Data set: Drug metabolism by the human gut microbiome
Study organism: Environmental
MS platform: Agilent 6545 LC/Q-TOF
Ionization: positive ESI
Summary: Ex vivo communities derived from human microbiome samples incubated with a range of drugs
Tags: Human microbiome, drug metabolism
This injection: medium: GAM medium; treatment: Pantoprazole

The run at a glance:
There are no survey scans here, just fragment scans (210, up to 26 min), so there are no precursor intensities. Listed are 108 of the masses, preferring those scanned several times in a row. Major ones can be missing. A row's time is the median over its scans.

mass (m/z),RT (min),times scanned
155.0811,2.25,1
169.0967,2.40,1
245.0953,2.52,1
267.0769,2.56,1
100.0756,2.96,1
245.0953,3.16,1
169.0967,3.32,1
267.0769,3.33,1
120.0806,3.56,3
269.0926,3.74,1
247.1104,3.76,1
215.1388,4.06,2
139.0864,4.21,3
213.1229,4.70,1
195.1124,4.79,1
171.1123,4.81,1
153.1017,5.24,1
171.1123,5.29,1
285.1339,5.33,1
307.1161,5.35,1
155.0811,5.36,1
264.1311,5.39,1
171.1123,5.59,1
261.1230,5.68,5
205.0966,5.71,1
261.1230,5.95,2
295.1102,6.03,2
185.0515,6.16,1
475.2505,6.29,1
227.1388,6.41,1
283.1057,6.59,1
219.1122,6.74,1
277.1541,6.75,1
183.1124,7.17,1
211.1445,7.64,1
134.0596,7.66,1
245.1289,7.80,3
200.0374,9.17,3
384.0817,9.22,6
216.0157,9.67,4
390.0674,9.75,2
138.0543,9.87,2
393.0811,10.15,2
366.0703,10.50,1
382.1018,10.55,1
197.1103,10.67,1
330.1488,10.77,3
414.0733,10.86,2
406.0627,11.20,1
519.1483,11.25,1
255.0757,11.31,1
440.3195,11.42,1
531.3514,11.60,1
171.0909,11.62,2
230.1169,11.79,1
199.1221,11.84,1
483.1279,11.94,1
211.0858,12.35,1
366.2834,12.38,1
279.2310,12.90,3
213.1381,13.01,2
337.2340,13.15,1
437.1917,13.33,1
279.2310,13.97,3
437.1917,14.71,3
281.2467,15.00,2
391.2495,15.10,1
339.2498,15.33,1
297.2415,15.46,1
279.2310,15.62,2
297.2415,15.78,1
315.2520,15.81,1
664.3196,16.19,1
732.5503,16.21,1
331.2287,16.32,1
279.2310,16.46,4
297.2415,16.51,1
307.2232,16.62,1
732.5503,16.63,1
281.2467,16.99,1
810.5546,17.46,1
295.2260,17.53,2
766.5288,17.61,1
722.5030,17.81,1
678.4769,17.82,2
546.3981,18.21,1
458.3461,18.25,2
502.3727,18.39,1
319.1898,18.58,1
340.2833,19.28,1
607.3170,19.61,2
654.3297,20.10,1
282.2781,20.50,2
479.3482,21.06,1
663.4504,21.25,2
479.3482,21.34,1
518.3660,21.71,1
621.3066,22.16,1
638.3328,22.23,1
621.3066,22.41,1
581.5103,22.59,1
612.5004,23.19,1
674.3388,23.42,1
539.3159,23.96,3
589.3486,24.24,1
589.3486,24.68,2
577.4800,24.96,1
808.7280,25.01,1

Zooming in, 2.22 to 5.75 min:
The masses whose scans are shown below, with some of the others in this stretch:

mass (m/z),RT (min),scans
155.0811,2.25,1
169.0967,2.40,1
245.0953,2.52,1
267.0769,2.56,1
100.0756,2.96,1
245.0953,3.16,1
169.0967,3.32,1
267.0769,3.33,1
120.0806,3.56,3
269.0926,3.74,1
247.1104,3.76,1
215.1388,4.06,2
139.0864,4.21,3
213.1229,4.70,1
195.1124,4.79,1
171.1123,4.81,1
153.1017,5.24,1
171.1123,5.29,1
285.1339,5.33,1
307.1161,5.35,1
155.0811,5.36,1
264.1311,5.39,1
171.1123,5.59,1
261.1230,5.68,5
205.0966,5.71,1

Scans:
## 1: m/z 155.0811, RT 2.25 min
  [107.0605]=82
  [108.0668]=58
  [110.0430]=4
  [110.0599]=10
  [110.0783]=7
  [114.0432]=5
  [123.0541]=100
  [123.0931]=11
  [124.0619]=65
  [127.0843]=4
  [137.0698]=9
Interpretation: [M+H]+ of C7H10N2O2; best candidate, uncertain: 5-(methoxymethyl)-2-methyl-1-oxidopyrazin-1-ium, COCc1c[n+]([O-])c(C)cn1. Estimated probability 0.54.
Peaks:
137.0698 C7H9N2O+ (loss of H2O)
123.0541 C6H7N2O+ (loss of CH4O)
110.0599 C6H8NO+ (loss of CH3NO)
107.0605 C6H7N2+ (loss of CH4O2)
Chance of each structure for C7H10N2O2 [M+H]+:
0.54 5-(methoxymethyl)-2-methyl-1-oxidopyrazin-1-ium, COCc1c[n+]([O-])c(C)cn1
0.46 none of these

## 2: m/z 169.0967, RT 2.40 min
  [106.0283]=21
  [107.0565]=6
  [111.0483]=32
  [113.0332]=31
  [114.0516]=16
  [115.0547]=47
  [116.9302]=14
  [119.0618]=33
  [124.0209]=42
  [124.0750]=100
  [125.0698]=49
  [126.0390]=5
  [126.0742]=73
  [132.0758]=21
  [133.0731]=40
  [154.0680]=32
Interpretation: C8H13N2O2+; most likely C8H12N2O2 as [M+H]+. No structure assigned. Much of the strong signal is not assigned to this ion.

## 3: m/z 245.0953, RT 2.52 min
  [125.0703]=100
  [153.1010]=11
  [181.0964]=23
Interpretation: C10H17N2O3S+; most likely C10H16N2O3S as [M+H]+. No structure assigned. Estimated probability 0.99.
Peaks:
181.0964 C9H13N2O2+ (loss of CH4OS)
153.1010 C8H13N2O+ (loss of C2H4O2S)
125.0703 C6H9N2O+ (loss of C4H8O2S)
Chance of each structure for C10H16N2O3S [M+H]+:
0.14 Cyclo(L-Pro-OMet), C[S+]([O-])CCC1NC(=O)C2CCCN2C1=O
0.86 none of these

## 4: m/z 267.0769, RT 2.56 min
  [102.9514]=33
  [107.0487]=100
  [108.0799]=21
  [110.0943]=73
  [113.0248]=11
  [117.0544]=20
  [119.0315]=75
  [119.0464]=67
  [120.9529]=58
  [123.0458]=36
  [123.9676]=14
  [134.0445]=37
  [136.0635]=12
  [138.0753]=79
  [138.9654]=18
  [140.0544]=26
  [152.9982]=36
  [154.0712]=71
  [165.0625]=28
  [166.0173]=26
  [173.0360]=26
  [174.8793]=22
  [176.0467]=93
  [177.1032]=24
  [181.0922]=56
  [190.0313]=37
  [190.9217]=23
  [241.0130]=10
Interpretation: Appears at about the same time as scan 3, and together they fit one molecule, C10H16N2O3S, as [M+H]+ there and [M+Na]+ here. So this ion is probably C10H16N2NaO3S+.
Peaks:
190.0313 C10H8NOS+
165.0625 C6H10N2NaO2+ (loss of C4H6OS)
152.9982 C5H6NaO2S+ (loss of C5H10N2O)
123.0458 C4H11O2S+ (loss of C6H5N2NaO)
119.0464 C6H8NaO+ (loss of C4H8N2O2S)
117.0544 C5H9O3+ (loss of C5H7N2NaS)
110.0943 C5H13NNa+ (loss of C5H3NO3S)
108.0799 C7H10N+ (loss of C3H6NNaO3S)
107.0487 C7H7O+ (loss of C3H9N2NaO2S)

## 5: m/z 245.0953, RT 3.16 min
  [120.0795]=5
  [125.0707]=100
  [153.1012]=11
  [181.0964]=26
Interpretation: C10H17N2O3S+; most likely C10H16N2O3S as [M+H]+. No structure assigned. Estimated probability 0.99.
Peaks:
181.0964 C9H13N2O2+ (loss of CH4OS)
153.1012 C8H13N2O+ (loss of C2H4O2S)
125.0707 C6H9N2O+ (loss of C4H8O2S)
120.0795 C8H10N+ (loss of C2H7NO3S)
Chance of each structure for C10H16N2O3S [M+H]+:
0.14 Cyclo(L-Pro-OMet), C[S+]([O-])CCC1NC(=O)C2CCCN2C1=O
0.86 none of these

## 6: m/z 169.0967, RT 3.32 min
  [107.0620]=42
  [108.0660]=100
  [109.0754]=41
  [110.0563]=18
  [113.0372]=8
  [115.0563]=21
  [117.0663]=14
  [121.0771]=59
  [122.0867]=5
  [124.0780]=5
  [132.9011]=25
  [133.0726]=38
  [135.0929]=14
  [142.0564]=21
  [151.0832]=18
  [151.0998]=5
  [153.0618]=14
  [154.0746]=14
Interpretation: C8H13N2O2+; most likely C8H12N2O2 as [M+H]+. No structure assigned. Much of the strong signal is not assigned to this ion.

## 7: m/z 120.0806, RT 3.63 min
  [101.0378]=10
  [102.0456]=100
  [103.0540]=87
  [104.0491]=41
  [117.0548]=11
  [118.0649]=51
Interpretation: Composition C8H10N+; not identified further. Estimated probability 1.00.
Peaks:
104.0491 C7H6N+ (loss of CH4)
103.0540 C8H7+ (loss of NH3)

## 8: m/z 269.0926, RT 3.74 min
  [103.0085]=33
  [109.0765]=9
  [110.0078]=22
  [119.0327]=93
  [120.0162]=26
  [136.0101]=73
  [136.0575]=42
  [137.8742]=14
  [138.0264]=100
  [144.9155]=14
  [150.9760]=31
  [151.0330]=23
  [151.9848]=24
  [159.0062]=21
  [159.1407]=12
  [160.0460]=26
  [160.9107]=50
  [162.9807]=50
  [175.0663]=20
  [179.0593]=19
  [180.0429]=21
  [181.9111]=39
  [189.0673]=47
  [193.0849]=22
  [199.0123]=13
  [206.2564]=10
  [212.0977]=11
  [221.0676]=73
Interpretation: Composition C10H18N2NaO3S+; not identified further. Another ion of the same compound would help confirm this. Much of the strong signal is not assigned to this ion.

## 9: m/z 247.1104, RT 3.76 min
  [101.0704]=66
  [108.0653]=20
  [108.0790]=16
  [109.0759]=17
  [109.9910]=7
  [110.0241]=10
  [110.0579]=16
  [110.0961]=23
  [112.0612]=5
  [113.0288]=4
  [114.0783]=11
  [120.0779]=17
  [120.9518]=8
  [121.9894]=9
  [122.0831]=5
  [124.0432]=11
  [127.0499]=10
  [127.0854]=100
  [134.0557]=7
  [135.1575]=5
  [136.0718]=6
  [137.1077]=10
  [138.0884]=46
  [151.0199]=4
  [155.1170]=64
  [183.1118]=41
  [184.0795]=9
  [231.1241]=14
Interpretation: C10H19N2O3S+; most likely C10H18N2O3S as [M+H]+. No structure assigned. Estimated probability 0.91. Likely class: Carboxylic acids and derivatives.
Peaks:
184.0795 C9H14NOS+ (loss of CH5NO2)
183.1118 C9H15N2O2+ (loss of CH4OS)
155.1170 C8H15N2O+ (loss of C2H4O2S)
151.0199 C8H7OS+
137.1077 C8H13N2+ (loss of C2H6O3S)
127.0854 C6H11N2O+ (loss of C4H8O2S)
127.0499 C5H7N2O2+ (loss of C5H12OS)
124.0432 C3H10NO2S+ (loss of C7H9NO)
121.9894 C2H4NO3S+ (loss of C8H15N)
110.0961 C7H12N+ (loss of C3H7NO3S)
110.0241 C5H4NO2+
109.9910 CH4NO3S+ (loss of C9H15N)
109.0759 C6H9N2+ (loss of C4H10O3S)
108.0790 C7H10N+ (loss of C3H9NO3S)
108.0653 C3H10NO3+ (loss of C7H9NS)
101.0704 C4H9N2O+ (loss of C6H10O2S)

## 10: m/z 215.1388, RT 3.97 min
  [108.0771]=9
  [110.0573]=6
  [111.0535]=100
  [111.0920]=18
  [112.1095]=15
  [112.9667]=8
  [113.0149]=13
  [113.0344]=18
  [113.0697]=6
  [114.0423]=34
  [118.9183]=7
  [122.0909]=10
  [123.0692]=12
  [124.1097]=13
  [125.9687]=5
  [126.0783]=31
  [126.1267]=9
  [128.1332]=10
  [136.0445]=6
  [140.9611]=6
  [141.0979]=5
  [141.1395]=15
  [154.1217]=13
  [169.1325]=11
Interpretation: C10H19N2O3+; most likely C10H18N2O3 as [M+H]+. No structure assigned. Estimated probability 0.87.
Peaks:
169.1325 C9H17N2O+ (loss of CH2O2)
154.1217 C9H16NO+ (loss of CH3NO2)
141.1395 C8H17N2+ (loss of C2H2O3)
126.1267 C8H16N+ (loss of C2H3NO3)
113.0697 C5H9N2O+ (loss of C5H10O2)
113.0344 C4H5N2O2+ (loss of C6H14O)
111.0920 C6H11N2+ (loss of C4H8O3)
111.0535 C5H7N2O+ (loss of C5H12O2)

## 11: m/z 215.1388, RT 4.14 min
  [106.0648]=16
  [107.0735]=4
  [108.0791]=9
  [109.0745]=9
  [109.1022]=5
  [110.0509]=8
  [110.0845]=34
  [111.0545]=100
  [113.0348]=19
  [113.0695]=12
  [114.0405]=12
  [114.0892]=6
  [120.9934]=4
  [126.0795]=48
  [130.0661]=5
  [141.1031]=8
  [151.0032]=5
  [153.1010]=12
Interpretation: C10H19N2O3+; most likely C10H18N2O3 as [M+H]+. No structure assigned. Estimated probability 0.92.
Peaks:
153.1010 C8H13N2O+ (loss of C2H6O2)
141.1031 C7H13N2O+ (loss of C3H6O2)
113.0695 C5H9N2O+ (loss of C5H10O2)
113.0348 C4H5N2O2+ (loss of C6H14O)
111.0545 C5H7N2O+ (loss of C5H12O2)
109.0745 C6H9N2+ (loss of C4H10O3)
108.0791 C7H10N+ (loss of C3H9NO3)
106.0648 C7H8N+

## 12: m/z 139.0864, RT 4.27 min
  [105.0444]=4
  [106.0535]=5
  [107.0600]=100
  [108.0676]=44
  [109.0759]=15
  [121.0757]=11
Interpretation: C7H11N2O+; most likely C7H10N2O as [M+H]+. No structure assigned. Estimated probability 0.98.
Peaks:
121.0757 C7H9N2+ (loss of H2O)
109.0759 C6H9N2+ (loss of CH2O)
107.0600 C6H7N2+ (loss of CH4O)
105.0444 C6H5N2+
Chance of each structure for C7H10N2O [M+H]+:
0.09 2-(3-methylpyrazin-2-yl)ethanol, Cc1nccnc1CCO
0.04 4-(1H-imidazol-5-yl)but-3-en-1-ol, OCCC=Cc1cnc[nH]1
0.04 2-pyrazin-2-ylpropan-1-ol, CC(CO)c1cnccn1
0.83 none of these

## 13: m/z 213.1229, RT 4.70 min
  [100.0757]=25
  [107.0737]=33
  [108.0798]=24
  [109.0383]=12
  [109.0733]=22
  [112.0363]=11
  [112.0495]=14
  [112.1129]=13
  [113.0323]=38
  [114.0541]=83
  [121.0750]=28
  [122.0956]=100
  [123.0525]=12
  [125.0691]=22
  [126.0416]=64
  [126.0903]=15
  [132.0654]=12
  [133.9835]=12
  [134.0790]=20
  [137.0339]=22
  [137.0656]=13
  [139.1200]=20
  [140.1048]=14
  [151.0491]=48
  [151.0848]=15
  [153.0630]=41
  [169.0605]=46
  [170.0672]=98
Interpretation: C10H17N2O3+; most likely C10H16N2O3 as [M+H]+. No structure assigned. Estimated probability 0.96. Likely class: Carboxylic acids and derivatives.
Peaks:
169.0605 C7H9N2O3+ (loss of C3H8)
151.0848 C8H11N2O+ (loss of C2H6O2)
151.0491 C7H7N2O2+
132.0654 C5H10NO3+ (loss of C5H7N)
126.0903 C7H12NO+ (loss of C3H5NO2)
125.0691 C6H9N2O+ (loss of C4H8O2)
122.0956 C8H12N+ (loss of C2H5NO3)
121.0750 C7H9N2+ (loss of C3H8O3)
114.0541 C5H8NO2+ (loss of C5H9NO)
112.1129 C7H14N+ (loss of C3H3NO3)
109.0383 C5H5N2O+ (loss of C5H12O2)
108.0798 C7H10N+ (loss of C3H7NO3)
100.0757 C5H10NO+ (loss of C5H7NO2)

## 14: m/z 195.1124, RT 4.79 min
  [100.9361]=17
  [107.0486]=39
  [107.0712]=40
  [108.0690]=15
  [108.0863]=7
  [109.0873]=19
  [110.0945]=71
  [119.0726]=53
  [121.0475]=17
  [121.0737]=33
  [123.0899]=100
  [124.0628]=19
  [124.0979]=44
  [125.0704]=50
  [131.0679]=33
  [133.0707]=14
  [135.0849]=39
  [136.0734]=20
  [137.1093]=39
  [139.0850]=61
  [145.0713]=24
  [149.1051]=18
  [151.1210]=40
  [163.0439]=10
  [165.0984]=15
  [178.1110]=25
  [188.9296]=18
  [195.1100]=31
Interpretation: C10H15N2O2+; most likely C10H14N2O2 as [M+H]+. No structure assigned. Estimated probability 0.86.
Peaks:
195.1100 precursor
151.1210 C9H15N2+ (loss of CO2)
139.0850 C7H11N2O+ (loss of C3H4O)
125.0704 C6H9N2O+ (loss of C4H6O)
123.0899 C7H11N2+ (loss of C3H4O2)
107.0486 C7H7O+ (loss of C3H8N2O)
Chance of each structure for C10H14N2O2 [M+H]+:
0.25 Ercanetide, C=CCC12CCCN1C(=O)CNC2=O
0.75 none of these

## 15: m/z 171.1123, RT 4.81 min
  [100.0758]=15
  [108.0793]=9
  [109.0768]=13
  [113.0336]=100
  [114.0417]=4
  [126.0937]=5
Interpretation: C8H15N2O2+; most likely C8H14N2O2 as [M+H]+. No structure assigned. Estimated probability 0.93.
Peaks:
113.0336 C4H5N2O2+ (loss of C4H10)
109.0768 C6H9N2+ (loss of C2H6O2)
108.0793 C7H10N+ (loss of CH5NO2)
100.0758 C5H10NO+ (loss of C3H5NO)
Chance of each structure for C8H14N2O2 [M+H]+:
0.10 3-methoxy-5-propan-2-yl-2,5-dihydro-1H-pyrazin-6-one, COC1=NC(C(C)C)C(=O)NC1
0.09 2-methyl-5-propan-2-yl-2,5-dihydropyrazine-3,6-diol, CC1N=C(O)C(C(C)C)N=C1O
0.81 none of these

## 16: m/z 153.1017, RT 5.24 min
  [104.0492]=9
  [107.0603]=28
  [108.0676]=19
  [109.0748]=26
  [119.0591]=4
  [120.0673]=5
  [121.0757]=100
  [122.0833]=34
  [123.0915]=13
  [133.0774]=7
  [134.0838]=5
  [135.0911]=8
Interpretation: C8H13N2O+; most likely C8H12N2O as [M+H]+. No structure assigned. Estimated probability 0.97.
Peaks:
135.0911 C8H11N2+ (loss of H2O)
123.0915 C7H11N2+ (loss of CH2O)
121.0757 C7H9N2+ (loss of CH4O)
119.0591 C7H7N2+
109.0748 C6H9N2+ (loss of C2H4O)
107.0603 C6H7N2+ (loss of C2H6O)
104.0492 C7H6N+
Chance of each structure for C8H12N2O [M+H]+:
0.13 2-(3,6-dimethylpyrazin-2-yl)ethanol, Cc1cnc(C)c(CCO)n1
0.04 Cc1cnc(CCO)c(C)n1 (in silico)
0.83 none of these

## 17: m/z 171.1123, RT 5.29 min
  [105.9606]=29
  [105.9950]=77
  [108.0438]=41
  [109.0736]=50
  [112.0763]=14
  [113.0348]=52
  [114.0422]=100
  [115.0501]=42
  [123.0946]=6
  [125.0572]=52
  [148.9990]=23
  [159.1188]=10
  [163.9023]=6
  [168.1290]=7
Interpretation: C8H15N2O2+; most likely C8H14N2O2 as [M+H]+. No structure assigned. Estimated probability 0.79.
Peaks:
115.0501 C4H7N2O2+ (loss of C4H8)
113.0348 C4H5N2O2+ (loss of C4H10)
112.0763 C6H10NO+ (loss of C2H5NO)
108.0438 C6H6NO+

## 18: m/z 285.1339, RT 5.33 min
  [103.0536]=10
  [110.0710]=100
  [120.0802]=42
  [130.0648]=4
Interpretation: Tentative composition C15H17N4O2+. Estimated probability 0.86. Likely class: Carboxylic acids and derivatives.
Peaks:
130.0648 C9H8N+ (loss of C6H9N3O2)
120.0802 C8H10N+ (loss of C7H7N3O2)
110.0710 C5H8N3+ (loss of C10H9NO2)
103.0536 C8H7+ (loss of C7H10N4O2)

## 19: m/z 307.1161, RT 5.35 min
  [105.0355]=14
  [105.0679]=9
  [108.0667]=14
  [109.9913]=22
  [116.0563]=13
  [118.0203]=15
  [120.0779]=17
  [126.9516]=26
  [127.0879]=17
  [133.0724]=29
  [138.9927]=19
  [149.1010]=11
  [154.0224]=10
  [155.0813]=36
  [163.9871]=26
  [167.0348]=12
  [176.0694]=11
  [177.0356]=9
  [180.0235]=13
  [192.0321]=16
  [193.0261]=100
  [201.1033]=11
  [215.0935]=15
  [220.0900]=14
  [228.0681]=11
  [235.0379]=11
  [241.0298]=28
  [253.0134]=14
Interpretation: C15H16N4NaO2+; most likely C15H16N4O2 as [M+Na]+. No structure assigned. Estimated probability 0.71. Likely class: Carboxylic acids and derivatives. Another ion of the same compound would help confirm this.
Peaks:
201.1033 C12H13N2O+ (loss of C3H3N2NaO)
176.0694 C10H10NO2+ (loss of C5H6N3Na)
120.0779 C6H11NNa+ (loss of C9H5N3O2)

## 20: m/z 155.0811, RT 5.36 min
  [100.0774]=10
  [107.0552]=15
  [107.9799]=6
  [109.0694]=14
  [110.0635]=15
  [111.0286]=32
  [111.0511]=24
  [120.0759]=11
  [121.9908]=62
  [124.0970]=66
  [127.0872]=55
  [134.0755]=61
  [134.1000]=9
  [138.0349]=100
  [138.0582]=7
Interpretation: Tentative composition C7H11N2O2+. Much of the strong signal is not assigned to this ion.

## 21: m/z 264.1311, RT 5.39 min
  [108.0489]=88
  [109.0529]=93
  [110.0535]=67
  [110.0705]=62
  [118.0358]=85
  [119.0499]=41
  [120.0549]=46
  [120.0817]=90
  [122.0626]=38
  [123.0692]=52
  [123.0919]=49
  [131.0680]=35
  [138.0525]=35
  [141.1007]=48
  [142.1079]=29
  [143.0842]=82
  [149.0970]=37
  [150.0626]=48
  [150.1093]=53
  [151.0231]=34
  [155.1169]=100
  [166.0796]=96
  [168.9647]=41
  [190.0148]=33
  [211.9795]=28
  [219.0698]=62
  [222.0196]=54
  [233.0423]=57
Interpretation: By mass alone: 123.0919 C7H11N2+. No confident formula. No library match.

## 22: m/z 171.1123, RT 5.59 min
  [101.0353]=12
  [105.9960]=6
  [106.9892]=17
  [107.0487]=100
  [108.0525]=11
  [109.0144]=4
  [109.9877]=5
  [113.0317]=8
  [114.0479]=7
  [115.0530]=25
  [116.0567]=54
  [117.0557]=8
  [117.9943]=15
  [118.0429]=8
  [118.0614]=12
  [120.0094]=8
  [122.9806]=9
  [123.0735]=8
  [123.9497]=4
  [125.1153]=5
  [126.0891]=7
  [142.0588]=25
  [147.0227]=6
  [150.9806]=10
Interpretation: C8H15N2O2+; most likely C8H14N2O2 as [M+H]+. No structure assigned. Estimated probability 0.79.
Peaks:
107.0487 C7H7O+
101.0353 C3H5N2O2+ (loss of C5H10)

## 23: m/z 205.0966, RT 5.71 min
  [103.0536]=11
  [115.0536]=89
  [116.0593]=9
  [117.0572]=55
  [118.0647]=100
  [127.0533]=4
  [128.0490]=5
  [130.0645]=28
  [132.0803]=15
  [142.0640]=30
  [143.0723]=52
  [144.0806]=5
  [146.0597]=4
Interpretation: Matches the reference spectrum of Tryptophan. Formula C11H12N2O2, ion [M+H]+, structure NC(Cc1c[nH]c2ccccc12)C(=O)O. Compound class: Organoheterocyclic compounds > Indoles and derivatives.
Peaks:
146.0597 C9H8NO+ (loss of C2H5NO)
144.0806 C10H10N+ (loss of CH3NO2)
142.0640 C10H8N+ (loss of CH5NO2)
132.0803 C9H10N+ from *Cc1c[nH]c2ccccc12
130.0645 C9H8N+ indolylmethyl (quinolinium)
128.0490 C9H6N+ (loss of C2H7NO2)
127.0533 C10H7+ (loss of CH6N2O2)
118.0647 C8H8N+ from *c1c[nH]c2ccccc12
115.0536 C9H7+ (loss of C2H6N2O2)
103.0536 C8H7+ (loss of C3H6N2O2)

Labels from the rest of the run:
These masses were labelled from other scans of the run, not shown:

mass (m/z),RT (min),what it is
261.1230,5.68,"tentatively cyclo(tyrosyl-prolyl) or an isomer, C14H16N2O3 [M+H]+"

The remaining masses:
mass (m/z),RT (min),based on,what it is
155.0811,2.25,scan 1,"tentatively 5-(methoxymethyl)-2-methyl-1-oxidopyrazin-1-ium, C7H10N2O2 [M+H]+"
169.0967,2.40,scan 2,probably C8H12N2O2 [M+H]+ (the spectrum may be mixed)
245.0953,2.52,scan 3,probably C10H16N2O3S [M+H]+
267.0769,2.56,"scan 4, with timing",probably [M+Na]+ of the molecule that gives 245.0953 (C10H16N2O3S)
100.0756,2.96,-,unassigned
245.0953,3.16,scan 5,probably C10H16N2O3S [M+H]+
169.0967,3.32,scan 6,probably C8H12N2O2 [M+H]+ (the spectrum may be mixed)
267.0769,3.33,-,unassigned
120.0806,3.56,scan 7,C8H10N+
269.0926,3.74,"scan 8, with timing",probably [M+Na]+ of the molecule that gives 247.1104 (C10H18N2O3S)
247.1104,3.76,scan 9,probably C10H18N2O3S [M+H]+
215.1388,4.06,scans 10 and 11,probably C10H18N2O3 [M+H]+
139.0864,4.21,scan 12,probably C7H10N2O [M+H]+
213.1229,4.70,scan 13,probably C10H16N2O3 [M+H]+
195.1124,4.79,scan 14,probably C10H14N2O2 [M+H]+
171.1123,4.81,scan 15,probably C8H14N2O2 [M+H]+
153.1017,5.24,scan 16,probably C8H12N2O [M+H]+
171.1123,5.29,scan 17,probably C8H14N2O2 [M+H]+
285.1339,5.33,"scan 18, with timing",probably [M+H]+ of the molecule that gives 307.1161 (C15H16N4O2)
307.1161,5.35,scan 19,probably C15H16N4O2 [M+Na]+
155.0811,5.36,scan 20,tentatively C7H11N2O2+ (the spectrum may be mixed)
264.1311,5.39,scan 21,unassigned
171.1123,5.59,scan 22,probably C8H14N2O2 [M+H]+
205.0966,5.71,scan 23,"putatively Tryptophan, C11H12N2O2 [M+H]+"

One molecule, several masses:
- At 2.52 min, 2 masses probably come from one molecule, C10H16N2O3S: 245.0953 [M+H]+ and 267.0769 [M+Na]+.
- At 3.76 min, 2 masses probably come from one molecule, C10H18N2O3S: 247.1104 [M+H]+ and 269.0926 [M+Na]+.
- At 5.35 min, 2 masses probably come from one molecule, C15H16N4O2: 307.1161 [M+Na]+ and 285.1339 [M+H]+.